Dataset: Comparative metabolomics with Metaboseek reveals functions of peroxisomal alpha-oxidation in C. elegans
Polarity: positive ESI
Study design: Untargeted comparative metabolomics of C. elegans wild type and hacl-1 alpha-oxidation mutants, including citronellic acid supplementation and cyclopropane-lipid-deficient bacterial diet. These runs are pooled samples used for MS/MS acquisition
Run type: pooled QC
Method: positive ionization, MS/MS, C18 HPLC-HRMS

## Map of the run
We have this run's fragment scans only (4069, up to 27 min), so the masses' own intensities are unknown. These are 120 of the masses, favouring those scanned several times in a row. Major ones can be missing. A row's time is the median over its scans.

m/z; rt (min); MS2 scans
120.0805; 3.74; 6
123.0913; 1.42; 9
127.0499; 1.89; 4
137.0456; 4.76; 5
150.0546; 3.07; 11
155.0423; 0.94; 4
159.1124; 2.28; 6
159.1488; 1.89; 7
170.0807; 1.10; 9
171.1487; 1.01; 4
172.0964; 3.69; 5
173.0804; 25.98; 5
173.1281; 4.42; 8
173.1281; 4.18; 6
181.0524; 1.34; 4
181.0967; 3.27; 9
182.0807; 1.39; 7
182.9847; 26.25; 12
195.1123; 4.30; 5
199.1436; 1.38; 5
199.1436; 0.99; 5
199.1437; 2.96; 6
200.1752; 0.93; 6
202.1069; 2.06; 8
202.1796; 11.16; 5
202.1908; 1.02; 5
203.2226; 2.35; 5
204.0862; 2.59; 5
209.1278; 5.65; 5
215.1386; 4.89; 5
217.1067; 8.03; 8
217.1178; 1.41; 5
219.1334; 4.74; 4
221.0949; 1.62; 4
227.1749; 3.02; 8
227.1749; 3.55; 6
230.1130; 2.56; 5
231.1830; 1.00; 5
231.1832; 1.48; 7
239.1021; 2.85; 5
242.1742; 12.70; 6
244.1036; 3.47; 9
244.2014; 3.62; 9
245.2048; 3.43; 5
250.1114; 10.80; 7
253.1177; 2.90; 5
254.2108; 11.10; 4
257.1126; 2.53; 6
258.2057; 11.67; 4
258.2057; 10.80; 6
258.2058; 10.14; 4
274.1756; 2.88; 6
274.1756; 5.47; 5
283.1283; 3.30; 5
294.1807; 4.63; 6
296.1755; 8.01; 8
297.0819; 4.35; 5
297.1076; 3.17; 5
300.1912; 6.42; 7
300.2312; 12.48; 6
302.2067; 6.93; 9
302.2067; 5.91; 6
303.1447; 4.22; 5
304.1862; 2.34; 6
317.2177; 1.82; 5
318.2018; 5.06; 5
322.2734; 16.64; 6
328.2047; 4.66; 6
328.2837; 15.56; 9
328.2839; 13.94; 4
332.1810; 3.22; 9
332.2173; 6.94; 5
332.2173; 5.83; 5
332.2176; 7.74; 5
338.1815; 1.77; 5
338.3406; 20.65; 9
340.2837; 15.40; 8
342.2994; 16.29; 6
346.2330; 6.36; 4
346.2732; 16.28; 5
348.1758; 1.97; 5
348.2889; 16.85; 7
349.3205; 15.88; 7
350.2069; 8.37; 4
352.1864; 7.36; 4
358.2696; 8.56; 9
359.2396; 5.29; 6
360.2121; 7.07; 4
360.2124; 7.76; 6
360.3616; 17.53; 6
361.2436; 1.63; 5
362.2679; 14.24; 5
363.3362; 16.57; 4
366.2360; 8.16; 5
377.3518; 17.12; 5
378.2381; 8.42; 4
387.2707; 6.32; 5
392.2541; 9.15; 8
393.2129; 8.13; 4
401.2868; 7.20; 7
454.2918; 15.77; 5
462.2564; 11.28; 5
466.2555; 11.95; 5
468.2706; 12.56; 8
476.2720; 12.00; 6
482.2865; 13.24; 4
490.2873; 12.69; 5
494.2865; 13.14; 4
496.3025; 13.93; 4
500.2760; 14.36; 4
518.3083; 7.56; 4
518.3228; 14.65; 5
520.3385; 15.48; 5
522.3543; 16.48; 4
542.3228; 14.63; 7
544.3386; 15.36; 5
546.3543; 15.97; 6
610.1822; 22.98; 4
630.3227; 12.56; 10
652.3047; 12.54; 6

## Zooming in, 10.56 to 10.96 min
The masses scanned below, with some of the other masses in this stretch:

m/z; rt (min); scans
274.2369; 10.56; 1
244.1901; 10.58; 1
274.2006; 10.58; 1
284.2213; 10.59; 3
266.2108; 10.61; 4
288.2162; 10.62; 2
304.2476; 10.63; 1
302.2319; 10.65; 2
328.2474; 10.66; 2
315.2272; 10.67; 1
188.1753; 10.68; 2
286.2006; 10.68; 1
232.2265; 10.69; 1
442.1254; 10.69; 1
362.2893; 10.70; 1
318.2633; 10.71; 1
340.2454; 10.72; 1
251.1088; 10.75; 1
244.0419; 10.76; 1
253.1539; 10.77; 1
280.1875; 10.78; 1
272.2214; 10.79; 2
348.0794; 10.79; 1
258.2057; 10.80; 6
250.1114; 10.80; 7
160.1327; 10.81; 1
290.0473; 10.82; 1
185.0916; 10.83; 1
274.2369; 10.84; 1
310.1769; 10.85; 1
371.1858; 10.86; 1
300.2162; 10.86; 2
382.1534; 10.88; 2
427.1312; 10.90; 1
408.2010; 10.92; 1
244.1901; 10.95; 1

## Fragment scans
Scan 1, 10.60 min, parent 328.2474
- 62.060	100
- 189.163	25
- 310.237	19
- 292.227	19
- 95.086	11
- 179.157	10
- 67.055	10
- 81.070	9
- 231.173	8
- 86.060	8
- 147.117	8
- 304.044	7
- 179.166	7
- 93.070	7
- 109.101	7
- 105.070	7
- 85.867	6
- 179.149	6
Tentatively the lipid NAE 16:2;O2 (C18H33NO4, [M+H]+).
Peak assignments: m/z 310.237 C18H32NO3+ loss of H2O | m/z 292.227 C18H30NO2+ loss of 2 H2O | m/z 231.173 C16H23O+ | m/z 147.117 C11H15+ | m/z 109.101 C8H13+ | m/z 105.070 C8H9+ | m/z 95.086 C7H11+ | m/z 93.070 C7H9+ | m/z 86.060 C4H8NO+ | m/z 81.070 C6H9+ | m/z 67.055 C5H7+ | m/z 62.060 C2H8NO+

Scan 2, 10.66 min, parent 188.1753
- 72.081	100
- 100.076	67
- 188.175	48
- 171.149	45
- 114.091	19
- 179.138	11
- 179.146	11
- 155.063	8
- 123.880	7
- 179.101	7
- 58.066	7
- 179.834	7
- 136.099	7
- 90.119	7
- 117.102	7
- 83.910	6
[M+H]+ of C9H21N3O; a weak lead is N1-Acetylspermidine, CC(=O)NCCCNCCCCN or something close to it. Likely class: Carboximidic acids and derivatives.
Peak assignments: m/z 188.175 C9H22N3O+ precursor | m/z 171.149 C9H19N2O+ loss of NH3 | m/z 117.102 C5H13N2O+ loss of C4H9N | m/z 114.091 C6H12NO+ loss of C3H10N2 | m/z 100.076 C5H10NO+ loss of C4H12N2 | m/z 72.081 C4H10N+ | m/z 58.066 C3H8N+
Possible structures for C9H21N3O [M+H]+ (probability): N1-Acetylspermidine, CC(=O)NCCCNCCCCN, p=0.34 | other, p=0.66

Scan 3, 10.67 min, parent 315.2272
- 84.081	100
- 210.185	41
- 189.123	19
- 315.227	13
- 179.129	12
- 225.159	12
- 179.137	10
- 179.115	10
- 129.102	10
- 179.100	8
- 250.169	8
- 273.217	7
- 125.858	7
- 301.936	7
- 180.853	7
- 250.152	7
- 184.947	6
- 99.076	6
Fragments with one fitting formula: 129.102 C6H13N2O+, 84.081 C5H10N+. Often a marker: 84.081 (lysine or pipecolate immonium); isomers are possible. Ranked ion formulas (unconfirmed): C16H31N2O4+, score 0.45.

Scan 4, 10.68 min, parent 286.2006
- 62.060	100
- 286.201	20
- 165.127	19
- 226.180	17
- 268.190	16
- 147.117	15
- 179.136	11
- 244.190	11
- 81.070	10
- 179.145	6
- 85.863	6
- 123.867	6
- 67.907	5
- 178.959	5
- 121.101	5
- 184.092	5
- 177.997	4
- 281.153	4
The ion is C15H28NO4+.
Peak assignments: m/z 286.201 C15H28NO4+ precursor | m/z 268.190 C15H26NO3+ loss of H2O | m/z 244.190 C13H26NO3+ loss of C2H2O | m/z 226.180 C13H24NO2+ loss of C2H4O2 | m/z 165.127 C11H17O+ | m/z 147.117 C11H15+ | m/z 121.101 C9H13+ | m/z 81.070 C6H9+ | m/z 62.060 C2H8NO+

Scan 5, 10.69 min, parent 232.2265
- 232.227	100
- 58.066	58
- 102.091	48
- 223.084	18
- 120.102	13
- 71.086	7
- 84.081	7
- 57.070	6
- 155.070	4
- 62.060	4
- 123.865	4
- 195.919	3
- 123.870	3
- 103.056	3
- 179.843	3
The ion is C13H30NO2+.
Peak assignments: m/z 232.227 C13H30NO2+ precursor | m/z 120.102 C5H14NO2+ | m/z 102.091 C5H12NO+ | m/z 84.081 C5H10N+ | m/z 71.086 C5H11+ | m/z 62.060 C2H8NO+ | m/z 58.066 C3H8N+ | m/z 57.070 C4H9+
Possible structures for C13H29NO2 [M+H]+ (probability): 2-[3-(2-ethylhexoxy)propylamino]ethanol, CCCCC(CC)COCCCNCCO, p=0.12 | other, p=0.88

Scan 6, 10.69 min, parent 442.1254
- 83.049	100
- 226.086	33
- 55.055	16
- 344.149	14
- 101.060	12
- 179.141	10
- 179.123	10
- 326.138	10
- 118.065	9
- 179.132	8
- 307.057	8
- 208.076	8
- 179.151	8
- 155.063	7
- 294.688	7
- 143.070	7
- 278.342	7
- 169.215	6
Neutral losses: H3PO4 to 344.149. Fragments with one fitting formula: 143.070 C7H11O3+, 118.065 C8H8N+, 101.060 C5H9O2+, 83.049 C5H7O+.

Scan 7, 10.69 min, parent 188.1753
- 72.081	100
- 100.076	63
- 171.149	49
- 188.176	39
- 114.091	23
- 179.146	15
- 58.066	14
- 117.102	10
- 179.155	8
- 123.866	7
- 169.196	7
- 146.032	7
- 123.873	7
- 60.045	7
Level 3: C9H21N3O | [M+H]+ | N1-Acetylspermidine or isomer | CC(=O)NCCCNCCCCN.
Peak assignments: m/z 188.176 C9H22N3O+ precursor | m/z 171.149 C9H19N2O+ loss of NH3 | m/z 117.102 C5H13N2O+ loss of C4H9N | m/z 114.091 C6H12NO+ loss of C3H10N2 | m/z 100.076 C5H10NO+ loss of C4H12N2 | m/z 72.081 C4H10N+ | m/z 58.066 C3H8N+

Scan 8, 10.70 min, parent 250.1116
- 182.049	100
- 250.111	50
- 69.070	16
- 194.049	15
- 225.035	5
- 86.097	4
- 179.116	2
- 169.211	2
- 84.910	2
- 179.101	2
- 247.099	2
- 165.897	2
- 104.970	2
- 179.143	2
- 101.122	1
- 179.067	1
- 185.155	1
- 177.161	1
[M+H]+ of C11H15N5S; best candidate, uncertain: N-(3-methylbut-2-enyl)-2-methylsulfanyl-7H-purin-6-amine, CSc1nc(NCC=C(C)C)c2[nH]cnc2n1.
Peak assignments: m/z 250.111 C11H16N5S+ precursor | m/z 194.049 C7H8N5S+ loss of C4H8 | m/z 182.049 C6H8N5S+ loss of C5H8 | m/z 69.070 C5H9+
Possible structures for C11H15N5S [M+H]+ (probability): N-(3-methylbut-2-enyl)-2-methylsulfanyl-7H-purin-6-amine, CSc1nc(NCC=C(C)C)c2[nH]cnc2n1, p=0.60 | other, p=0.40

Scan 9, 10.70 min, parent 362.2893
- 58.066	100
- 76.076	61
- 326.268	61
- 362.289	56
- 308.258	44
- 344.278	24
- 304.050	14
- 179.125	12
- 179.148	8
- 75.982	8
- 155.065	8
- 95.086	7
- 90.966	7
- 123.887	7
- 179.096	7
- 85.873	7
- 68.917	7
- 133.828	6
C19H40NO5+; most likely C19H39NO5 as [M+H]+. No structure assigned.
Peak assignments: m/z 362.289 C19H40NO5+ precursor | m/z 344.278 C19H38NO4+ loss of H2O | m/z 326.268 C19H36NO3+ loss of 2 H2O | m/z 308.258 C19H34NO2+ loss of 3 H2O | m/z 95.086 C7H11+ | m/z 76.076 C3H10NO+ | m/z 58.066 C3H8N+

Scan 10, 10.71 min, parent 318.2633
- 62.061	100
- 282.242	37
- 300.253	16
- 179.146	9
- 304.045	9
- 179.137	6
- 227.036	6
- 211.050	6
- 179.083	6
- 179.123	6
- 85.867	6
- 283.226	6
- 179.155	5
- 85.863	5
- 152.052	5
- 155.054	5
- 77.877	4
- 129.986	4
Best ion formula, uncertain: C17H36NO4+.
Peak assignments: m/z 300.253 C17H34NO3+ loss of H2O | m/z 283.226 C17H31O3+ loss of H2O + NH3 | m/z 282.242 C17H32NO2+ loss of 2 H2O | m/z 62.061 C2H8NO+

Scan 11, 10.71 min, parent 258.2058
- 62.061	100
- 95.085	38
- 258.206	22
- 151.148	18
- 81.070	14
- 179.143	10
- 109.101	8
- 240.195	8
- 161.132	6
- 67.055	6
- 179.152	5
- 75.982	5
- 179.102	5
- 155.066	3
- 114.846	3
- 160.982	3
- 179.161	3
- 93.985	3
C14H28NO3+; most likely C14H27NO3 as [M+H]+. No structure assigned.
Peak assignments: m/z 258.206 C14H28NO3+ precursor | m/z 240.195 C14H26NO2+ loss of H2O | m/z 179.143 C12H19O+ | m/z 161.132 C12H17+ | m/z 151.148 C11H19+ | m/z 109.101 C8H13+ | m/z 95.085 C7H11+ | m/z 81.070 C6H9+ | m/z 67.055 C5H7+ | m/z 62.061 C2H8NO+

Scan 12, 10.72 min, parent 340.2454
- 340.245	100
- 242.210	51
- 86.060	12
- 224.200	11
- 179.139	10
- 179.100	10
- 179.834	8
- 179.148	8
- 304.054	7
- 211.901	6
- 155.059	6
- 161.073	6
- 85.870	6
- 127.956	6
Best ion formula, uncertain: C17H35NNaO4+. This ion alone may not settle the call.
Peak assignments: m/z 340.245 C17H35NNaO4+ precursor | m/z 242.210 C14H28NO2+ loss of C3H7NaO2 | m/z 224.200 C14H26NO+ | m/z 179.139 C10H20NaO+ | m/z 86.060 C4H8NO+

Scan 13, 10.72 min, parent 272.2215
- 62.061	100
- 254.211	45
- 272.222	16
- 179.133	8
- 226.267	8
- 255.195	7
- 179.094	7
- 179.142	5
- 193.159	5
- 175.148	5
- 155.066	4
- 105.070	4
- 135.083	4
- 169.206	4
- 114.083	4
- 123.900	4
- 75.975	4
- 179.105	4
The ion is C15H30NO3+.
Peak assignments: m/z 272.222 C15H30NO3+ precursor | m/z 255.195 C15H27O3+ loss of NH3 | m/z 254.211 C15H28NO2+ loss of H2O | m/z 193.159 C13H21O+ | m/z 179.142 C12H19O+ | m/z 175.148 C13H19+ | m/z 105.070 C8H9+ | m/z 62.061 C2H8NO+

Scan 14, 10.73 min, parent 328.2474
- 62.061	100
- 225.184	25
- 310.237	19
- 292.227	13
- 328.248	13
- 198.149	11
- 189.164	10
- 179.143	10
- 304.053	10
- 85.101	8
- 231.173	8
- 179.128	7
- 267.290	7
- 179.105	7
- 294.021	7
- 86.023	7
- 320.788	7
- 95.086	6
C18H34NO4+; most likely C18H33NO4 as [M+H]+. No structure assigned.
Peak assignments: m/z 328.248 C18H34NO4+ precursor | m/z 310.237 C18H32NO3+ loss of H2O | m/z 292.227 C18H30NO2+ loss of 2 H2O | m/z 231.173 C16H23O+ | m/z 225.184 C14H25O2+ | m/z 198.149 C11H20NO2+ | m/z 179.143 C12H19O+ | m/z 179.128 C8H19O4+ | m/z 179.105 C11H15O2+ | m/z 95.086 C7H11+ | m/z 86.023 C3H4NO2+ | m/z 85.101 C6H13+ | m/z 62.061 C2H8NO+
Possible structures for C18H33NO4 [M+H]+ (probability): CCCCCCC(=O)CCCCCCC(=O)CC(=O)NCCO (in silico), p=0.08 | other, p=0.92

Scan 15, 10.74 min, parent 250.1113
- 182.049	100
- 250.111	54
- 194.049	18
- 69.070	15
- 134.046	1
[M+H]+ of C11H15N5S; best candidate, uncertain: N-(3-methylbut-2-enyl)-2-methylsulfanyl-7H-purin-6-amine, CSc1nc(NCC=C(C)C)c2[nH]cnc2n1.
Peak assignments: m/z 250.111 C11H16N5S+ precursor | m/z 194.049 C7H8N5S+ loss of C4H8 | m/z 182.049 C6H8N5S+ loss of C5H8 | m/z 69.070 C5H9+
Possible structures for C11H15N5S [M+H]+ (probability): N-(3-methylbut-2-enyl)-2-methylsulfanyl-7H-purin-6-amine, CSc1nc(NCC=C(C)C)c2[nH]cnc2n1, p=0.62 | other, p=0.38

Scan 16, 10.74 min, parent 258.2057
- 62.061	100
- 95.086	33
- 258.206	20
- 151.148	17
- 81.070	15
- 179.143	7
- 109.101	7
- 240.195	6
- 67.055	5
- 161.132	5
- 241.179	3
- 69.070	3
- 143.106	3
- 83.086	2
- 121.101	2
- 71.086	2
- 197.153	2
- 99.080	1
C14H28NO3+; most likely C14H27NO3 as [M+H]+. No structure assigned.
Peak assignments: m/z 258.206 C14H28NO3+ precursor | m/z 240.195 C14H26NO2+ loss of H2O | m/z 179.143 C12H19O+ | m/z 161.132 C12H17+ | m/z 151.148 C11H19+ | m/z 109.101 C8H13+ | m/z 95.086 C7H11+ | m/z 81.070 C6H9+ | m/z 67.055 C5H7+ | m/z 62.061 C2H8NO+

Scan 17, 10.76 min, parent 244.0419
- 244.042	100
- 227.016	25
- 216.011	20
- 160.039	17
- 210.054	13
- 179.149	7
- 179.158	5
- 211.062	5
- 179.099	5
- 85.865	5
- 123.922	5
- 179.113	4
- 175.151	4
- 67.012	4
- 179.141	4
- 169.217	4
Neutral losses: NH3 to 227.016, C2H4 to 216.011, H2S to 210.054. Ranked ion formulas (unconfirmed): C13H10NO2S+, score 0.88. If right, neutral C13H9NO2S, [M+H]+. If C13H10NO2S+: assigned product ions: 227.016 C13H7O2S+, 216.011 C11H6NO2S+, 210.054 C13H8NO2+, 160.039 C9H6NO2+.

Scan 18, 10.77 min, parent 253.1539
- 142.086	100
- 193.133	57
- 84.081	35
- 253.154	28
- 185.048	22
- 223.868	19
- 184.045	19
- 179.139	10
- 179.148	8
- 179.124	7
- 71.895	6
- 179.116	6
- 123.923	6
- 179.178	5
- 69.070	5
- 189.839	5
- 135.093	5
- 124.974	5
Neutral losses: C2H4O2 to 193.133. Fragments with one fitting formula: 142.086 C7H12NO2+, 84.081 C5H10N+, 69.070 C5H9+. Often a marker: 84.081 (lysine or pipecolate immonium); isomers are possible. Ranked ion formulas (unconfirmed): C13H21N2O3+, score 0.41.

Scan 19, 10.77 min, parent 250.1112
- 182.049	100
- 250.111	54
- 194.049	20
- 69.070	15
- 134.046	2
[M+H]+ of C11H15N5S; best candidate, uncertain: N-(3-methylbut-2-enyl)-2-methylsulfanyl-7H-purin-6-amine, CSc1nc(NCC=C(C)C)c2[nH]cnc2n1.
Peak assignments: m/z 250.111 C11H16N5S+ precursor | m/z 194.049 C7H8N5S+ loss of C4H8 | m/z 182.049 C6H8N5S+ loss of C5H8 | m/z 69.070 C5H9+
Possible structures for C11H15N5S [M+H]+ (probability): N-(3-methylbut-2-enyl)-2-methylsulfanyl-7H-purin-6-amine, CSc1nc(NCC=C(C)C)c2[nH]cnc2n1, p=0.62 | other, p=0.38

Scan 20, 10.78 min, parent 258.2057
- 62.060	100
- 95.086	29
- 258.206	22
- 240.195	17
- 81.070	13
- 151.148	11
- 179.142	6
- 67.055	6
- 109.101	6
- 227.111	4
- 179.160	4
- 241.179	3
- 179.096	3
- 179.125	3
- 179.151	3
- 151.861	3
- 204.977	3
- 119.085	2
C14H28NO3+; most likely C14H27NO3 as [M+H]+. No structure assigned.
Peak assignments: m/z 258.206 C14H28NO3+ precursor | m/z 240.195 C14H26NO2+ loss of H2O | m/z 179.142 C12H19O+ | m/z 151.148 C11H19+ | m/z 109.101 C8H13+ | m/z 95.086 C7H11+ | m/z 81.070 C6H9+ | m/z 67.055 C5H7+ | m/z 62.060 C2H8NO+
Possible structures for C14H27NO3 [M+H]+ (probability): CCC(=O)CCCCCCCCC(=O)NCCO (in silico), p=0.15 | CC(=O)CCCCCCCCCC(=O)NCCO (in silico), p=0.04 | other, p=0.81

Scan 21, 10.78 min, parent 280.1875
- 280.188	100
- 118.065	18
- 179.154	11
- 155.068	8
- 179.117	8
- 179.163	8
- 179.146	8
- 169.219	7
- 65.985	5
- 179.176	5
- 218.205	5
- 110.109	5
Elutes with scan 11, and together they fit one molecule, C14H27NO3, as [M+H]+ there and [M+Na]+ here. So this ion is probably C14H27NNaO3+.

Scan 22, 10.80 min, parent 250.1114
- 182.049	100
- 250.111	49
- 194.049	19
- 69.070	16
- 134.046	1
[M+H]+ of C11H15N5S; best candidate, uncertain: N-(3-methylbut-2-enyl)-2-methylsulfanyl-7H-purin-6-amine, CSc1nc(NCC=C(C)C)c2[nH]cnc2n1.
Peak assignments: m/z 250.111 C11H16N5S+ precursor | m/z 194.049 C7H8N5S+ loss of C4H8 | m/z 182.049 C6H8N5S+ loss of C5H8 | m/z 69.070 C5H9+
Possible structures for C11H15N5S [M+H]+ (probability): N-(3-methylbut-2-enyl)-2-methylsulfanyl-7H-purin-6-amine, CSc1nc(NCC=C(C)C)c2[nH]cnc2n1, p=0.62 | other, p=0.38

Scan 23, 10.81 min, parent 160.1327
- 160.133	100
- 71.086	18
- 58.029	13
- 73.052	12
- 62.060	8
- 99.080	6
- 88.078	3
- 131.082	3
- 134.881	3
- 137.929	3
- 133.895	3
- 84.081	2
The ion is C8H18NO2+.
Peak assignments: m/z 160.133 C8H18NO2+ precursor | m/z 99.080 C6H11O+ loss of C2H7NO | m/z 84.081 C5H10N+ loss of C3H8O2 | m/z 71.086 C5H11+ loss of C3H7NO2 | m/z 62.060 C2H8NO+ loss of C6H10O | m/z 58.029 C2H4NO+

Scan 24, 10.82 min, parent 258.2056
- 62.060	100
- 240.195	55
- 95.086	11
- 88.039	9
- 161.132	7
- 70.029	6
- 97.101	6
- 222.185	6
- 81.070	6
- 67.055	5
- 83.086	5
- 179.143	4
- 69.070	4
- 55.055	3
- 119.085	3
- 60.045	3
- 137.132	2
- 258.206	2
Tentatively the lipid NAE 12:1;O (C14H27NO3, [M+H]+).
Peak assignments: m/z 258.206 C14H28NO3+ precursor | m/z 240.195 C14H26NO2+ loss of H2O | m/z 222.185 C14H24NO+ loss of 2 H2O | m/z 161.132 C12H17+ | m/z 97.101 C7H13+ | m/z 95.086 C7H11+ | m/z 88.039 C3H6NO2+ | m/z 83.086 C6H11+ | m/z 81.070 C6H9+ | m/z 70.029 C3H4NO+ | m/z 67.055 C5H7+ | m/z 62.060 C2H8NO+

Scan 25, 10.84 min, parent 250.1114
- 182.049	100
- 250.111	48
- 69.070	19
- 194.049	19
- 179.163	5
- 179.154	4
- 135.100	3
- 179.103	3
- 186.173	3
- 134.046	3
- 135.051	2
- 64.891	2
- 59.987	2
The ion is C11H16N5S+.
Peak assignments: m/z 250.111 C11H16N5S+ precursor | m/z 194.049 C7H8N5S+ loss of C4H8 | m/z 182.049 C6H8N5S+ loss of C5H8 | m/z 69.070 C5H9+

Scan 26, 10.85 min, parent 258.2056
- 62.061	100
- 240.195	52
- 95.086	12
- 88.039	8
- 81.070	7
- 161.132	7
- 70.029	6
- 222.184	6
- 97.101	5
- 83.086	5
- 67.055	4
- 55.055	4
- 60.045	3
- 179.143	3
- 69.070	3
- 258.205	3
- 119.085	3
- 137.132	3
Tentatively the lipid NAE 12:1;O (C14H27NO3, [M+H]+).
Peak assignments: m/z 258.205 C14H28NO3+ precursor | m/z 240.195 C14H26NO2+ loss of H2O | m/z 222.184 C14H24NO+ loss of 2 H2O | m/z 161.132 C12H17+ | m/z 97.101 C7H13+ | m/z 95.086 C7H11+ | m/z 88.039 C3H6NO2+ | m/z 83.086 C6H11+ | m/z 81.070 C6H9+ | m/z 70.029 C3H4NO+ | m/z 67.055 C5H7+ | m/z 62.061 C2H8NO+

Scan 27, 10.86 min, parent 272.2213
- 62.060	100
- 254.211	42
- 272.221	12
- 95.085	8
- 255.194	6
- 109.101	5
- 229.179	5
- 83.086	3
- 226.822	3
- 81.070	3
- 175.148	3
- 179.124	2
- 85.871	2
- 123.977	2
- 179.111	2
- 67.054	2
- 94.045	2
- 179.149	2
C15H30NO3+; most likely C15H29NO3 as [M+H]+. No structure assigned.
Peak assignments: m/z 272.221 C15H30NO3+ precursor | m/z 255.194 C15H27O3+ loss of NH3 | m/z 254.211 C15H28NO2+ loss of H2O | m/z 229.179 C13H25O3+ loss of C2H5N | m/z 109.101 C8H13+ | m/z 95.085 C7H11+ | m/z 62.060 C2H8NO+
Possible structures for C15H29NO3 [M+H]+ (probability): CC(=O)CCCCCCCCCCC(=O)NCCO (in silico), p=0.14 | other, p=0.86

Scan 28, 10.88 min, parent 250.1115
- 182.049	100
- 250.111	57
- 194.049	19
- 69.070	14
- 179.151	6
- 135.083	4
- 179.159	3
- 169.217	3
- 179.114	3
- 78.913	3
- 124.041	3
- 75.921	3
[M+H]+ of C11H15N5S; best candidate, uncertain: N-(3-methylbut-2-enyl)-2-methylsulfanyl-7H-purin-6-amine, CSc1nc(NCC=C(C)C)c2[nH]cnc2n1.
Peak assignments: m/z 250.111 C11H16N5S+ precursor | m/z 194.049 C7H8N5S+ loss of C4H8 | m/z 182.049 C6H8N5S+ loss of C5H8 | m/z 69.070 C5H9+
Possible structures for C11H15N5S [M+H]+ (probability): N-(3-methylbut-2-enyl)-2-methylsulfanyl-7H-purin-6-amine, CSc1nc(NCC=C(C)C)c2[nH]cnc2n1, p=0.60 | other, p=0.40

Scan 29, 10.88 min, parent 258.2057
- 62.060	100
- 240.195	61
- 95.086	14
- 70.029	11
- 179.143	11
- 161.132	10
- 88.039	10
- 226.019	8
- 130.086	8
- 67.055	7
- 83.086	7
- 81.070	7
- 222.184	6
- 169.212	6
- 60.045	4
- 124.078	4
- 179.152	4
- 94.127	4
Tentatively the lipid NAE 12:1;O (C14H27NO3, [M+H]+).
Peak assignments: m/z 240.195 C14H26NO2+ loss of H2O | m/z 222.184 C14H24NO+ loss of 2 H2O | m/z 179.143 C12H19O+ | m/z 161.132 C12H17+ | m/z 130.086 C6H12NO2+ | m/z 95.086 C7H11+ | m/z 88.039 C3H6NO2+ | m/z 83.086 C6H11+ | m/z 81.070 C6H9+ | m/z 70.029 C3H4NO+ | m/z 67.055 C5H7+ | m/z 62.060 C2H8NO+ | m/z 60.045 C2H6NO+

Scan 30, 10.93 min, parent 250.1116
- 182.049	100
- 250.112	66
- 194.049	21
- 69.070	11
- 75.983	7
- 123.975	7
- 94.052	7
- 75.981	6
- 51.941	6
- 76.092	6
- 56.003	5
C11H16N5S+; most likely C11H15N5S as [M+H]+. No structure assigned.
Peak assignments: m/z 250.112 C11H16N5S+ precursor | m/z 194.049 C7H8N5S+ loss of C4H8 | m/z 182.049 C6H8N5S+ loss of C5H8 | m/z 69.070 C5H9+
Possible structures for C11H15N5S [M+H]+ (probability): N-(3-methylbut-2-enyl)-2-methylsulfanyl-7H-purin-6-amine, CSc1nc(NCC=C(C)C)c2[nH]cnc2n1, p=0.22 | other, p=0.78

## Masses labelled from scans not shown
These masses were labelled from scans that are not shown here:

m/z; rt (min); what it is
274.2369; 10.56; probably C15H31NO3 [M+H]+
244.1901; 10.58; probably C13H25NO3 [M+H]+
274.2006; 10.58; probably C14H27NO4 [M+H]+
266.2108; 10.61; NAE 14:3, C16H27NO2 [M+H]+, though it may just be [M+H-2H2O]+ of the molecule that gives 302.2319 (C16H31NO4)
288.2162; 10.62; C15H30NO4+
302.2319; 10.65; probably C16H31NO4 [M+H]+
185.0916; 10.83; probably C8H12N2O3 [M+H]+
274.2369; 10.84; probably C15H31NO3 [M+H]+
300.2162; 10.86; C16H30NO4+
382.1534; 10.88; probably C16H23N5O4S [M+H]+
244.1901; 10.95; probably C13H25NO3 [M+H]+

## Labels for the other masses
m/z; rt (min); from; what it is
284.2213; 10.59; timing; probably [M+H-H2O]+ of the molecule that gives 302.2319 (C16H31NO4)
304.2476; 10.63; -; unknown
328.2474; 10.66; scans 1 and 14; tentatively NAE 16:2;O2, C18H33NO4 [M+H]+
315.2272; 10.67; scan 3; unknown
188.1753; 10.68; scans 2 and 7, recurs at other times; tentatively N1-Acetylspermidine or an isomer, C9H21N3O [M+H]+ (perhaps background, or a peak's tail)
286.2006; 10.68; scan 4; C15H28NO4+
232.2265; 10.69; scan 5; C13H30NO2+
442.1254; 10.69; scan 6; unknown
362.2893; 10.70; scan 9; probably C19H39NO5 [M+H]+
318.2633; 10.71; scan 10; tentatively C17H36NO4+
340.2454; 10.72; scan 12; tentatively C17H35NNaO4+
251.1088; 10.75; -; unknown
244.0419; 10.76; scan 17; unknown
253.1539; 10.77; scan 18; unknown
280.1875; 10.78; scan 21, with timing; probably [M+Na]+ of the molecule that gives 258.2057 (tentatively NAE 12:1;O)
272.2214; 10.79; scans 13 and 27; probably C15H29NO3 [M+H]+
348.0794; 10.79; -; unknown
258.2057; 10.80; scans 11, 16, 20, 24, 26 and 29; tentatively NAE 12:1;O, C14H27NO3 [M+H]+
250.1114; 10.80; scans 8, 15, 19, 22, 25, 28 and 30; tentatively N-(3-methylbut-2-enyl)-2-methylsulfanyl-7H-purin-6-amine, C11H15N5S [M+H]+
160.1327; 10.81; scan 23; C8H18NO2+
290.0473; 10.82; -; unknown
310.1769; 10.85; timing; probably [M+K]+ of the molecule that gives 272.2214 (C15H29NO3)
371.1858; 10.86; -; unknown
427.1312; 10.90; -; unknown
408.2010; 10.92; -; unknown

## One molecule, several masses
- At 10.65 min, 2 masses probably come from one molecule, C16H31NO4: 302.2319 [M+H]+ and 284.2213 [M+H-H2O]+.
- At 10.79 min, 2 masses probably come from one molecule, C15H29NO3: 272.2214 [M+H]+ and 310.1769 [M+K]+.
- At 10.80 min, 2 masses probably come from one molecule, tentatively NAE 12:1;O (C14H27NO3): 258.2057 [M+H]+ and 280.1875 [M+Na]+.